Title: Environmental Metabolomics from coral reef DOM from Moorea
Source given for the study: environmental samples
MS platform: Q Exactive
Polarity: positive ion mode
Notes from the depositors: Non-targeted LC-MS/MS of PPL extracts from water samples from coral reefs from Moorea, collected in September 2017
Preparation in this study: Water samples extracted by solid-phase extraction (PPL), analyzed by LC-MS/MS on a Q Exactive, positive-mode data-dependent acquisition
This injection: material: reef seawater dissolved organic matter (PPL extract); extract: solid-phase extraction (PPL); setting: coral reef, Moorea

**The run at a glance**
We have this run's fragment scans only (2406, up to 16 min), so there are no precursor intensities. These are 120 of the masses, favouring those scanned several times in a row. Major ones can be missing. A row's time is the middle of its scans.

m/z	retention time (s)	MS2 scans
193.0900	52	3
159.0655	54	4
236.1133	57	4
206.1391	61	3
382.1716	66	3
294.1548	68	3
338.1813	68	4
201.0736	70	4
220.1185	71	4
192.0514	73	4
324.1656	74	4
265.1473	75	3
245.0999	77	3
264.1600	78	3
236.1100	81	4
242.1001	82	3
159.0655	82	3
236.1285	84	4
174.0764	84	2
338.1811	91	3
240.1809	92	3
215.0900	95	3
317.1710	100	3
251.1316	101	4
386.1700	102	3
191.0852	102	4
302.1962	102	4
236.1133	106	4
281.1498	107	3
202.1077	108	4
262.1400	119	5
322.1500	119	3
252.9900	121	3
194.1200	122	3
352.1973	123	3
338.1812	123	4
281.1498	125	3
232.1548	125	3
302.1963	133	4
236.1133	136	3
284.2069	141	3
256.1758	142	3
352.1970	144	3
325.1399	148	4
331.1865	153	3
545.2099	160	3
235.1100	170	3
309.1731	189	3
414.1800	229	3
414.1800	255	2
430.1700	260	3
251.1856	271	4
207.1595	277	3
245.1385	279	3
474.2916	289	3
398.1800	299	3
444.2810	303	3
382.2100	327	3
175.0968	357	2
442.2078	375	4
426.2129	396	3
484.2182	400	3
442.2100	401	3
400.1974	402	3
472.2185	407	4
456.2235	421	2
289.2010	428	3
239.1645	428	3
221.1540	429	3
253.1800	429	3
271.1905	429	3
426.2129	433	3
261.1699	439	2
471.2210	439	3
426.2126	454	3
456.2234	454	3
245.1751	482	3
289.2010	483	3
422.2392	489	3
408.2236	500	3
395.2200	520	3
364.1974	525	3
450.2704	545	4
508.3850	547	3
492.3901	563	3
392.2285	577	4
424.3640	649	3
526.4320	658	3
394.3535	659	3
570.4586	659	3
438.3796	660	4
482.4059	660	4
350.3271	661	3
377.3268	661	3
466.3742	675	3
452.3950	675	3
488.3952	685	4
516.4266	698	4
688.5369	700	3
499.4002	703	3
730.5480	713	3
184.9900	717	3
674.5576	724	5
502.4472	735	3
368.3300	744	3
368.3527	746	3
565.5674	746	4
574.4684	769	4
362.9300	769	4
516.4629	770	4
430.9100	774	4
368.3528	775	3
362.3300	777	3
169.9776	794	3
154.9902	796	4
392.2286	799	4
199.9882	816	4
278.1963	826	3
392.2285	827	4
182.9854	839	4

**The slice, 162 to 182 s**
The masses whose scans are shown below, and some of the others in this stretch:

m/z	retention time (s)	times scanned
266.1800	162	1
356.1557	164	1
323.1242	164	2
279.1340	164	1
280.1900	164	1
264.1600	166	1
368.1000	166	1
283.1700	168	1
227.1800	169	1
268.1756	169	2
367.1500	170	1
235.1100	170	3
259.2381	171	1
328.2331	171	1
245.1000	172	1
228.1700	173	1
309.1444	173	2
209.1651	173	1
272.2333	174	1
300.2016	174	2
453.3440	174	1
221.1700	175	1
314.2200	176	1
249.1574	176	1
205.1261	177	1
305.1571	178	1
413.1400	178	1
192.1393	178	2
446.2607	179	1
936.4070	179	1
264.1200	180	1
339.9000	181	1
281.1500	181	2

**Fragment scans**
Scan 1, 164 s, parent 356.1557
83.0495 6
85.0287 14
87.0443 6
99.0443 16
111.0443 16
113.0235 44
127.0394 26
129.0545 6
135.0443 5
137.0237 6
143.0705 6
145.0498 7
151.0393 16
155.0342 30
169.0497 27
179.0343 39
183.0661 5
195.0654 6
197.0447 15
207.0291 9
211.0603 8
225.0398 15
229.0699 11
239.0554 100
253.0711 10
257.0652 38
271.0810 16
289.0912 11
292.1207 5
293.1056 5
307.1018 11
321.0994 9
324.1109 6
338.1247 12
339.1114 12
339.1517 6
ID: Likely calcium adduct ion: CaC13H32O6S+. Confidence 0.72.

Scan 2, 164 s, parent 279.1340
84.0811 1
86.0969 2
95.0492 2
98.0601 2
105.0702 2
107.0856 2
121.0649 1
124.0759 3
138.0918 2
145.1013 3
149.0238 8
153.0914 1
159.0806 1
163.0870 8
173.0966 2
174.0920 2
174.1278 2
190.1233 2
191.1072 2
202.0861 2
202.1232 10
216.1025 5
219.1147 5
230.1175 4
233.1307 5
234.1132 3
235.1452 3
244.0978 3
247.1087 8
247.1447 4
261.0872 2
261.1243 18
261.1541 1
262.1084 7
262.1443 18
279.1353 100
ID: Tentative composition C14H19N2O4+. This scan alone may not settle the call. Confidence 0.82.
Assigned peaks: 84.0811 C5H10N+ (loss of C9H9NO4) | 86.0969 C5H12N+ (loss of C9H7NO4) | 95.0492 C6H7O+ (loss of C8H12N2O3) | 98.0601 C5H8NO+ (loss of C9H11NO3) | 105.0702 C8H9+ (loss of C6H10N2O4) | 107.0856 C8H11+ (loss of C6H8N2O4) | 121.0649 C8H9O+ (loss of C6H10N2O3) | 124.0759 C7H10NO+ (loss of C7H9NO3) | 138.0918 C8H12NO+ (loss of C6H7NO3) | 145.1013 C11H13+ (loss of C3H6N2O4) | 149.0238 C8H5O3+ (loss of C6H14N2O) | 153.0914 C9H13O2+ (loss of C5H6N2O2) | 159.0806 C11H11O+ (loss of C3H8N2O3) | 163.0870 C9H11N2O+ (loss of C5H8O3) | 173.0966 C12H13O+ (loss of C2H6N2O3) | 174.0920 C11H12NO+ (loss of C3H7NO3) | 174.1278 C12H16N+ (loss of C2H3NO4) | 190.1233 C12H16NO+ (loss of C2H3NO3) | 191.1072 C12H15O2+ (loss of C2H4N2O2) | 202.0861 C12H12NO2+ (loss of C2H7NO2) | 202.1232 C13H16NO+ (loss of CH3NO3) | 216.1025 C13H14NO2+ (loss of CH5NO2) | 234.1132 C13H16NO3+ (loss of CH3NO) | 235.1452 C13H19N2O2+ (loss of CO2) | 244.0978 C14H14NO3+ (loss of H2O + NH3) | 247.1087 C13H15N2O3+ (loss of CH4O) | 261.1243 C14H17N2O3+ (loss of H2O) | 262.1084 C14H16NO4+ (loss of NH3) | 279.1353 C14H19N2O4+ precursor

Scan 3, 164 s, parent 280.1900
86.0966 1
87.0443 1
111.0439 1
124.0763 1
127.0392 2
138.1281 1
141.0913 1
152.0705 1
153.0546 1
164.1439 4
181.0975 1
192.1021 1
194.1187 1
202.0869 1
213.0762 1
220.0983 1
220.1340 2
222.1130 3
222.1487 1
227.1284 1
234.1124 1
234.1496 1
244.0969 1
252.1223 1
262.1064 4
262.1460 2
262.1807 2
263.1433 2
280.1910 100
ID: Tentative composition C16H26NO3+. Confidence 0.72.
Assigned peaks: 86.0966 C5H12N+ (loss of C11H14O3) | 87.0443 C4H7O2+ (loss of C12H19NO) | 111.0439 C6H7O2+ (loss of C10H19NO) | 124.0763 C7H10NO+ (loss of C9H16O2) | 127.0392 C6H7O3+ (loss of C10H19N) | 138.1281 C9H16N+ (loss of C7H10O3) | 141.0913 C8H13O2+ (loss of C8H13NO) | 152.0705 C8H10NO2+ (loss of C8H16O) | 153.0546 C8H9O3+ (loss of C8H17N) | 164.1439 C11H18N+ (loss of C5H8O3) | 192.1021 C11H14NO2+ (loss of C5H12O) | 194.1187 C11H16NO2+ (loss of C5H10O) | 220.1340 C13H18NO2+ (loss of C3H8O) | 222.1130 C12H16NO3+ (loss of C4H10) | 222.1487 C13H20NO2+ (loss of C3H6O) | 234.1496 C14H20NO2+ (loss of C2H6O) | 262.1807 C16H24NO2+ (loss of H2O) | 280.1910 C16H26NO3+ precursor

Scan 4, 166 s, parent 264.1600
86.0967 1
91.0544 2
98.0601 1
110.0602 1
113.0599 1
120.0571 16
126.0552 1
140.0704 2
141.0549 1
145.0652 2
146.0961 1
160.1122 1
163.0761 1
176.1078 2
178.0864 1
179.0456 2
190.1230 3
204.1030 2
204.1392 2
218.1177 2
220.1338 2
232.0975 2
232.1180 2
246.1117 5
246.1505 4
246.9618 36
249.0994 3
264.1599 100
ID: The ion is C15H22NO3+. This scan alone may not settle the call.

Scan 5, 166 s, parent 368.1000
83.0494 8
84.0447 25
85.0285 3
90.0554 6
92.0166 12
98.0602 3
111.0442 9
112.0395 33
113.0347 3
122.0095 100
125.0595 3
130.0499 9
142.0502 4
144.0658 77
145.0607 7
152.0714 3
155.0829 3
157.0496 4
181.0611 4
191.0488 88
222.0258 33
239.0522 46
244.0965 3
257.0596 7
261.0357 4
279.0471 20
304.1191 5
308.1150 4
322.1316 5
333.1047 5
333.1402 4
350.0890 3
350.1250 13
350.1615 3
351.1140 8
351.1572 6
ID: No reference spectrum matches. Tentative formulas, best first: C17H14N5O5+ 0.09. Small ions: 145.0607 C5H9N2O3+, 144.0658 C6H10NO3+, 130.0499 C5H8NO3+, 112.0395 C5H6NO2+, 111.0442 C6H7O2+, 90.0554 C3H8NO2+, 84.0447 C4H6NO+, 83.0494 C5H7O+. Possible markers: 84.0447 (glutamate or glutamine fragment).

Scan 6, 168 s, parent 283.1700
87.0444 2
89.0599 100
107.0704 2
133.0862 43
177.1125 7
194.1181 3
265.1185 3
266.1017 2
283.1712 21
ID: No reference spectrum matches. Formula: undetermined. Small ions: 133.0862 C6H13O3+, 89.0599 C4H9O2+. Possible markers: 133.0862 (polyethylene glycol unit), 89.0599 (polyethylene glycol unit).

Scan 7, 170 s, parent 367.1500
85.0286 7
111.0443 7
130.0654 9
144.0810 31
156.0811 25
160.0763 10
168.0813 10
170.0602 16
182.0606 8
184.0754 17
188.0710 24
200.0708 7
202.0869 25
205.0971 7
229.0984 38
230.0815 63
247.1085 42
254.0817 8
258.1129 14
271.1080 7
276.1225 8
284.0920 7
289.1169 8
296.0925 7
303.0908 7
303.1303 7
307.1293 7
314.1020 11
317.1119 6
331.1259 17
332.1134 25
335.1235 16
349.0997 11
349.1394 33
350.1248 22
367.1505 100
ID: [M+H]+ of C17H22N2O7; best candidate, uncertain: Tryptophan 2-C-mannoside, NC(Cc1c(C2OC(CO)C(O)C(O)C2O)[nH]c2ccccc12)C(=O)O. Confidence 0.57.
Structure candidates for C17H22N2O7 [M+H]+, most likely first: Tryptophan 2-C-mannoside, NC(Cc1c(C2OC(CO)C(O)C(O)C2O)[nH]c2ccccc12)C(=O)O 57% | O=C(O)C1Cc2c([nH]c3ccccc23)C(C(O)C(O)C(O)C(O)CO)N1 10% | 1-beta-D-Glucopyranosyl-L-tryptophan, NC(Cc1cn(C2OC(CO)C(O)C(O)C2O)c2ccccc12)C(=O)O 6% | other 27%
Assigned peaks: 85.0286 C4H5O2+ | 111.0443 C6H7O2+ | 130.0654 C9H8N+ | 144.0810 C10H10N+ | 156.0811 C11H10N+ | 160.0763 C10H10NO+ | 168.0813 C12H10N+ (loss of C5H13NO7) | 170.0602 C11H8NO+ (loss of C6H15NO6) | 182.0606 C12H8NO+ | 184.0754 C12H10NO+ (loss of C5H13NO6) | 188.0710 C11H10NO2+ (loss of C6H13NO5) | 200.0708 C12H10NO2+ (loss of C5H13NO5) | 202.0869 C12H12NO2+ (loss of C5H11NO5) | 205.0971 C11H13N2O2+ (loss of C6H10O5) | 229.0984 C13H13N2O2+ (loss of C4H10O5) | 230.0815 C13H12NO3+ (loss of C4H11NO4) | 247.1085 C13H15N2O3+ (loss of C4H8O4) | 254.0817 C15H12NO3+ | 258.1129 C15H16NO3+ (loss of C2H7NO4) | 271.1080 C15H15N2O3+ | 276.1225 C15H18NO4+ (loss of C2H5NO3) | 284.0920 C16H14NO4+ | 289.1169 C12H19NO7+• | 296.0925 C17H14NO4+ | 307.1293 C15H19N2O5+ (loss of C2H4O2) | 314.1020 C17H16NO5+ (loss of 2 H2O + NH3) | 332.1134 C17H18NO6+ (loss of H2O + NH3) | 335.1235 C16H19N2O6+ (loss of CH4O) | 349.1394 C17H21N2O6+ (loss of H2O) | 350.1248 C17H20NO7+ (loss of NH3) | 367.1505 C17H23N2O7+ precursor

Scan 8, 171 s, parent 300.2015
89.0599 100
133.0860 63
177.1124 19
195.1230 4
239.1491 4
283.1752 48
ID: Hexaethylene glycol, OCCOCCOCCOCCOCCOCCO; C12H26O7, [M+NH4]+. No standard was run. Confidence 0.95. Likely class: Organooxygen compounds.
Structure candidates for C12H26O7 [M+NH4]+, most likely first: Hexaethylene glycol, OCCOCCOCCOCCOCCOCCO 95% | other 5%
Assigned peaks: 89.0599 C4H9O2+ (*CCOCCO) | 133.0860 C6H13O3+ (*CCOCCOCCO) | 283.1752 C12H27O7+ (loss of NH3)

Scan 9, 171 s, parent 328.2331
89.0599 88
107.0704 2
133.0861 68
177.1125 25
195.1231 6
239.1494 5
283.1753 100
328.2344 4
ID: [M+NH4]+ of C14H30O7; best candidate, uncertain: CCOCCOCCOCCOCCOCCOCCO. Confidence 0.63.
Structure candidates for C14H30O7 [M+NH4]+, most likely first: CCOCCOCCOCCOCCOCCOCCO 63% | other 37%
Assigned peaks: 89.0599 C4H9O2+ | 133.0861 C6H13O3+ | 177.1125 C8H17O4+ | 195.1231 C8H19O5+ (loss of C6H15NO2) | 239.1494 C10H23O6+ (loss of C4H11NO) | 283.1753 C12H27O7+ (loss of C2H7N) | 328.2344 C14H34NO7+ precursor

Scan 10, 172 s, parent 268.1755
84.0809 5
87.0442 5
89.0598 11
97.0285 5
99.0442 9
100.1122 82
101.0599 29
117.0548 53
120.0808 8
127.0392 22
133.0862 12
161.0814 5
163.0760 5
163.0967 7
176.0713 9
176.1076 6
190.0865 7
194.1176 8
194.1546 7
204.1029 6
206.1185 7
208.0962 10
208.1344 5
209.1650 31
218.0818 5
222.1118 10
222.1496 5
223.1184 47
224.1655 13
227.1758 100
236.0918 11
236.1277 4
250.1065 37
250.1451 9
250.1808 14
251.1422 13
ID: Tentative composition C11H26NO6+. Confidence 0.67.
Assigned peaks: 87.0442 C4H7O2+ | 89.0598 C4H9O2+ (loss of C7H17NO4) | 97.0285 C5H5O2+ | 99.0442 C5H7O2+ | 101.0599 C5H9O2+ | 117.0548 C5H9O3+ | 127.0392 C6H7O3+ | 133.0862 C6H13O3+ (loss of C5H13NO3) | 163.0967 C7H15O4+ (loss of C4H11NO2) | 223.1184 C9H19O6+ (loss of C2H7N)

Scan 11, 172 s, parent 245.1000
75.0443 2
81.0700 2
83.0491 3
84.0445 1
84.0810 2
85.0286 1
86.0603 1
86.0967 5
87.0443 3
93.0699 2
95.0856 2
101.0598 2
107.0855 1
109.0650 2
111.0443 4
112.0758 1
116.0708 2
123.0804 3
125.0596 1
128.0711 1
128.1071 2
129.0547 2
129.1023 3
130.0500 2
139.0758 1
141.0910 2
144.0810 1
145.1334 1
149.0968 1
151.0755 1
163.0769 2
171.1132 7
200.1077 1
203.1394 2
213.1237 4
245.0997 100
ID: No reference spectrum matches. Formula: undetermined. Small ions: 171.1132 C8H15N2O2+, 129.1023 C6H13N2O+, 128.0711 C6H10NO2+, 125.0596 C7H9O2+, 123.0804 C8H11O+, 116.0708 C5H10NO2+, 112.0758 C6H10NO+, 109.0650 C7H9O+, 107.0855 C8H11+, 101.0598 C5H9O2+, 95.0856 C7H11+, 93.0699 C7H9+, 87.0443 C4H7O2+, 86.0967 C5H12N+, 86.0603 C4H8NO+, 84.0810 C5H10N+, 84.0445 C4H6NO+, 83.0491 C5H7O+, 81.0700 C6H9+, 75.0443 C3H7O2+. Possible markers: 86.0967 (leucine or isoleucine immonium), 84.0810 (lysine or pipecolate immonium), 84.0445 (glutamate or glutamine fragment).

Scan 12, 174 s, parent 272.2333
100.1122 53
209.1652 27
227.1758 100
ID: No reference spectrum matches. Tentative formulas, best first: C14H30N3O2+ 0.82. Top candidate: [M+H]+ of C14H29N3O2. If C14H30N3O2+: fragments: 227.1758 C12H23N2O2+, 209.1652 C12H21N2O+, 100.1122 C6H14N+. Precursor loses C2H7N to 227.1758.

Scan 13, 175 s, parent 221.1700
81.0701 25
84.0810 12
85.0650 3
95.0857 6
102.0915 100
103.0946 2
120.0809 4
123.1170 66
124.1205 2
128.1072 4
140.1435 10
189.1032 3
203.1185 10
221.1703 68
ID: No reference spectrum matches. Formula: undetermined. Small ions: 102.0915 C5H12NO+.

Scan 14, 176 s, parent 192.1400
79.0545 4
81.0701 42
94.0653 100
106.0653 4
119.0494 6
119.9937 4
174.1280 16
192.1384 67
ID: Ion C12H18NO+, likely [M+H]+ of C12H17NO; structure open. Confidence 0.88.
Assigned peaks: 81.0701 C6H9+ (loss of C6H9NO) | 94.0653 C6H8N+ (loss of C6H10O) | 119.0494 C8H7O+ (loss of C4H11N) | 174.1280 C12H16N+ (loss of H2O) | 192.1384 C12H18NO+ precursor

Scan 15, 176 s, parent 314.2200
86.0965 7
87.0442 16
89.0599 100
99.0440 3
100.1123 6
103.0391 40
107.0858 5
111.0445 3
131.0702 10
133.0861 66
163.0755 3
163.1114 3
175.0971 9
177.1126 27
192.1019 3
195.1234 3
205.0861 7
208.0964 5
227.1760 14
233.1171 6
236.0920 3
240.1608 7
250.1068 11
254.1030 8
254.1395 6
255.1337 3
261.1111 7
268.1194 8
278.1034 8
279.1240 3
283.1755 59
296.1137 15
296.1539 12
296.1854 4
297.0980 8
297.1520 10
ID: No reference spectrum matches. Formula: undetermined. Small ions: 107.0858 C8H11+, 103.0391 C4H7O3+, 100.1123 C6H14N+, 89.0599 C4H9O2+, 87.0442 C4H7O2+, 86.0965 C5H12N+. Possible markers: 89.0599 (polyethylene glycol unit).

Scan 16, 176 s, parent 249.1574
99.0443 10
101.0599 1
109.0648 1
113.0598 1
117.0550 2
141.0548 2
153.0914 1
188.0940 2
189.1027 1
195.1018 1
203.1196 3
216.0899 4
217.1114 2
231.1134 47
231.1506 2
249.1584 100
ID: The ion is C12H22N2NaO2+. This ion alone may not settle the call.

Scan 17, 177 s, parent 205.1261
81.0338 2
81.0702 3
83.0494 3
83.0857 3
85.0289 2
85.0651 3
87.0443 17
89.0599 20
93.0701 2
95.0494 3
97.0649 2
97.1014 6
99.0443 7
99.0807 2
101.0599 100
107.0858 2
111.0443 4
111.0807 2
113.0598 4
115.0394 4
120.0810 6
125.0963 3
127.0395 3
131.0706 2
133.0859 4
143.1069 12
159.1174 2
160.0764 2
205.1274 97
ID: Tentative composition C10H21O2S+. Confidence 0.66.
Structure candidates for C10H20O2S [M+H]+, most likely first: 3S-Mercaptohexyl butyrate, CCCC(=O)OCCC(S)CCC 46% | other 54%
Assigned peaks: 87.0443 C4H7O2+ (loss of C6H14S) | 97.1014 C7H13+ (loss of C3H8O2S) | 99.0443 C5H7O2+ | 101.0599 C5H9O2+ (loss of C5H12S) | 143.1069 C8H15O2+ (loss of C2H6S) | 205.1274 C10H21O2S+ precursor

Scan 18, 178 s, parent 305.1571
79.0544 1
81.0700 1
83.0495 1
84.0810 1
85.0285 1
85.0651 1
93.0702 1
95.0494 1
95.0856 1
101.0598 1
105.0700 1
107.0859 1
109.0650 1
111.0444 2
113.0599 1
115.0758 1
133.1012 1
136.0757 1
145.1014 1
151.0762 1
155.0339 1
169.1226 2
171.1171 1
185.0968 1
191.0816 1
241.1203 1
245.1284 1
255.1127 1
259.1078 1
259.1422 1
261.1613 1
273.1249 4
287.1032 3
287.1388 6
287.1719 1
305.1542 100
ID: Elutes with scan 8, and the two masses fit one molecule, C12H26O7, as [M+NH4]+ there and [M+Na]+ here. From this scan alone: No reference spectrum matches. Formula: undetermined. Small ions: 171.1171 C13H15+, 169.1226 C10H17O2+, 145.1014 C11H13+, 136.0757 C8H10NO+, 133.1012 C10H13+, 115.0758 C6H11O2+, 113.0599 C6H9O2+, 111.0444 C6H7O2+, 109.0650 C7H9O+, 107.0859 C8H11+, 105.0700 C8H9+, 101.0598 C5H9O2+, 95.0856 C7H11+, 95.0494 C6H7O+, 93.0702 C7H9+, 85.0651 C5H9O+, 85.0285 C4H5O2+, 84.0810 C5H10N+, 83.0495 C5H7O+, 81.0700 C6H9+, 79.0544 C6H7+. Possible markers: 136.0757 (tyrosine immonium).

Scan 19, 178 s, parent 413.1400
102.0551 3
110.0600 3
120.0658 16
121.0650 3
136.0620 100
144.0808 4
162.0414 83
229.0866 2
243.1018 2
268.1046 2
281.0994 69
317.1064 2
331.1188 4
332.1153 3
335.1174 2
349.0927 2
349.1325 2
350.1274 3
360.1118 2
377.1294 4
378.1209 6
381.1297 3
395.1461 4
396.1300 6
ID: [M+H]+ of C15H20N6O8; probably N6-Threonylcarbamoyladenosine, CC(O)C(NC(=O)Nc1ncnc2c1ncn2C1OC(CO)C(O)C1O)C(=O)O or a near isomer. Confidence 0.87. Likely class: Purine nucleosides.
Structure candidates for C15H20N6O8 [M+H]+, most likely first: N6-Threonylcarbamoyladenosine, CC(O)C(NC(=O)Nc1ncnc2c1ncn2C1OC(CO)C(O)C1O)C(=O)O 46% | CC(O)C(NC(=O)Nc1ncnc2nc[nH]c12)C(=O)OC1OC(CO)C(O)C1O 3% | other 51%
Assigned peaks: 120.0658 C4H10NO3+ | 136.0620 C5H6N5+ | 162.0414 C6H4N5O+ | 281.0994 C10H13N6O4+ (loss of C5H8O4)

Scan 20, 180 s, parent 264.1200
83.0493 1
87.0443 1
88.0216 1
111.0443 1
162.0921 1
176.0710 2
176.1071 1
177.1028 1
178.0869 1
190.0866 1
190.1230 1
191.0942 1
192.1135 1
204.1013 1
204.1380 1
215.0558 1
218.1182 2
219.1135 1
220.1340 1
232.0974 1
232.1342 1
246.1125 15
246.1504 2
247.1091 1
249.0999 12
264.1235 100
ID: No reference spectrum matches. Formula: undetermined. Small ions: 111.0443 C6H7O2+, 87.0443 C4H7O2+.

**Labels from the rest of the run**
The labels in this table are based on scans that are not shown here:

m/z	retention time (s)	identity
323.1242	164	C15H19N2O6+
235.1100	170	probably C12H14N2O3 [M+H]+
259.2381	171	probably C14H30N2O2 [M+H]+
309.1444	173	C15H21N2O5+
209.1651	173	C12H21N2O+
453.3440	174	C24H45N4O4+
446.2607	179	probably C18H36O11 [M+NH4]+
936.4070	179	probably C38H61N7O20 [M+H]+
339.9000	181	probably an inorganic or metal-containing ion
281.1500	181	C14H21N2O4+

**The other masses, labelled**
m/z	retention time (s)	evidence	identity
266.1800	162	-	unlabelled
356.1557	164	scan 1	probably a calcium adduct ion
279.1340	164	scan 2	tentatively C14H19N2O4+
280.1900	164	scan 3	tentatively C16H26NO3+
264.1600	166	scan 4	probably C15H22NO3+
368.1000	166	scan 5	unlabelled
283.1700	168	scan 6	unlabelled
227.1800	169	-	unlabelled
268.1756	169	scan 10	tentatively C11H26NO6+, in a PEG-type series, so probably a contaminant
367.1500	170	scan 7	tentatively Tryptophan 2-C-mannoside, C17H22N2O7 [M+H]+
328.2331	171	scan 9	tentatively CCOCCOCCOCCOCCOCCOCCO, C14H30O7 [M+NH4]+, usually a lab contaminant
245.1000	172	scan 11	unlabelled
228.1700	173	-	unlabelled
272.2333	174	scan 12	unlabelled
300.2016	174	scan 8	Hexaethylene glycol, C12H26O7 [M+NH4]+, usually a lab contaminant
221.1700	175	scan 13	unlabelled
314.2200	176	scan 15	unlabelled
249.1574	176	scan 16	probably C12H22N2NaO2+
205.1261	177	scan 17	tentatively C10H21O2S+
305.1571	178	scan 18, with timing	probably [M+Na]+ of the molecule that gives 300.2016 (Hexaethylene glycol), usually a lab contaminant
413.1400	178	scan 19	likely N6-Threonylcarbamoyladenosine or an isomer, C15H20N6O8 [M+H]+
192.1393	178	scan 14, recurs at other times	probably C12H17NO [M+H]+ (perhaps background, or a peak's tail)
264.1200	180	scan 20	unlabelled

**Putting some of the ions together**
- At 174 s, 2 masses probably come from one molecule, Hexaethylene glycol (C12H26O7), usually a lab contaminant: 300.2016 [M+NH4]+ and 305.1571 [M+Na]+.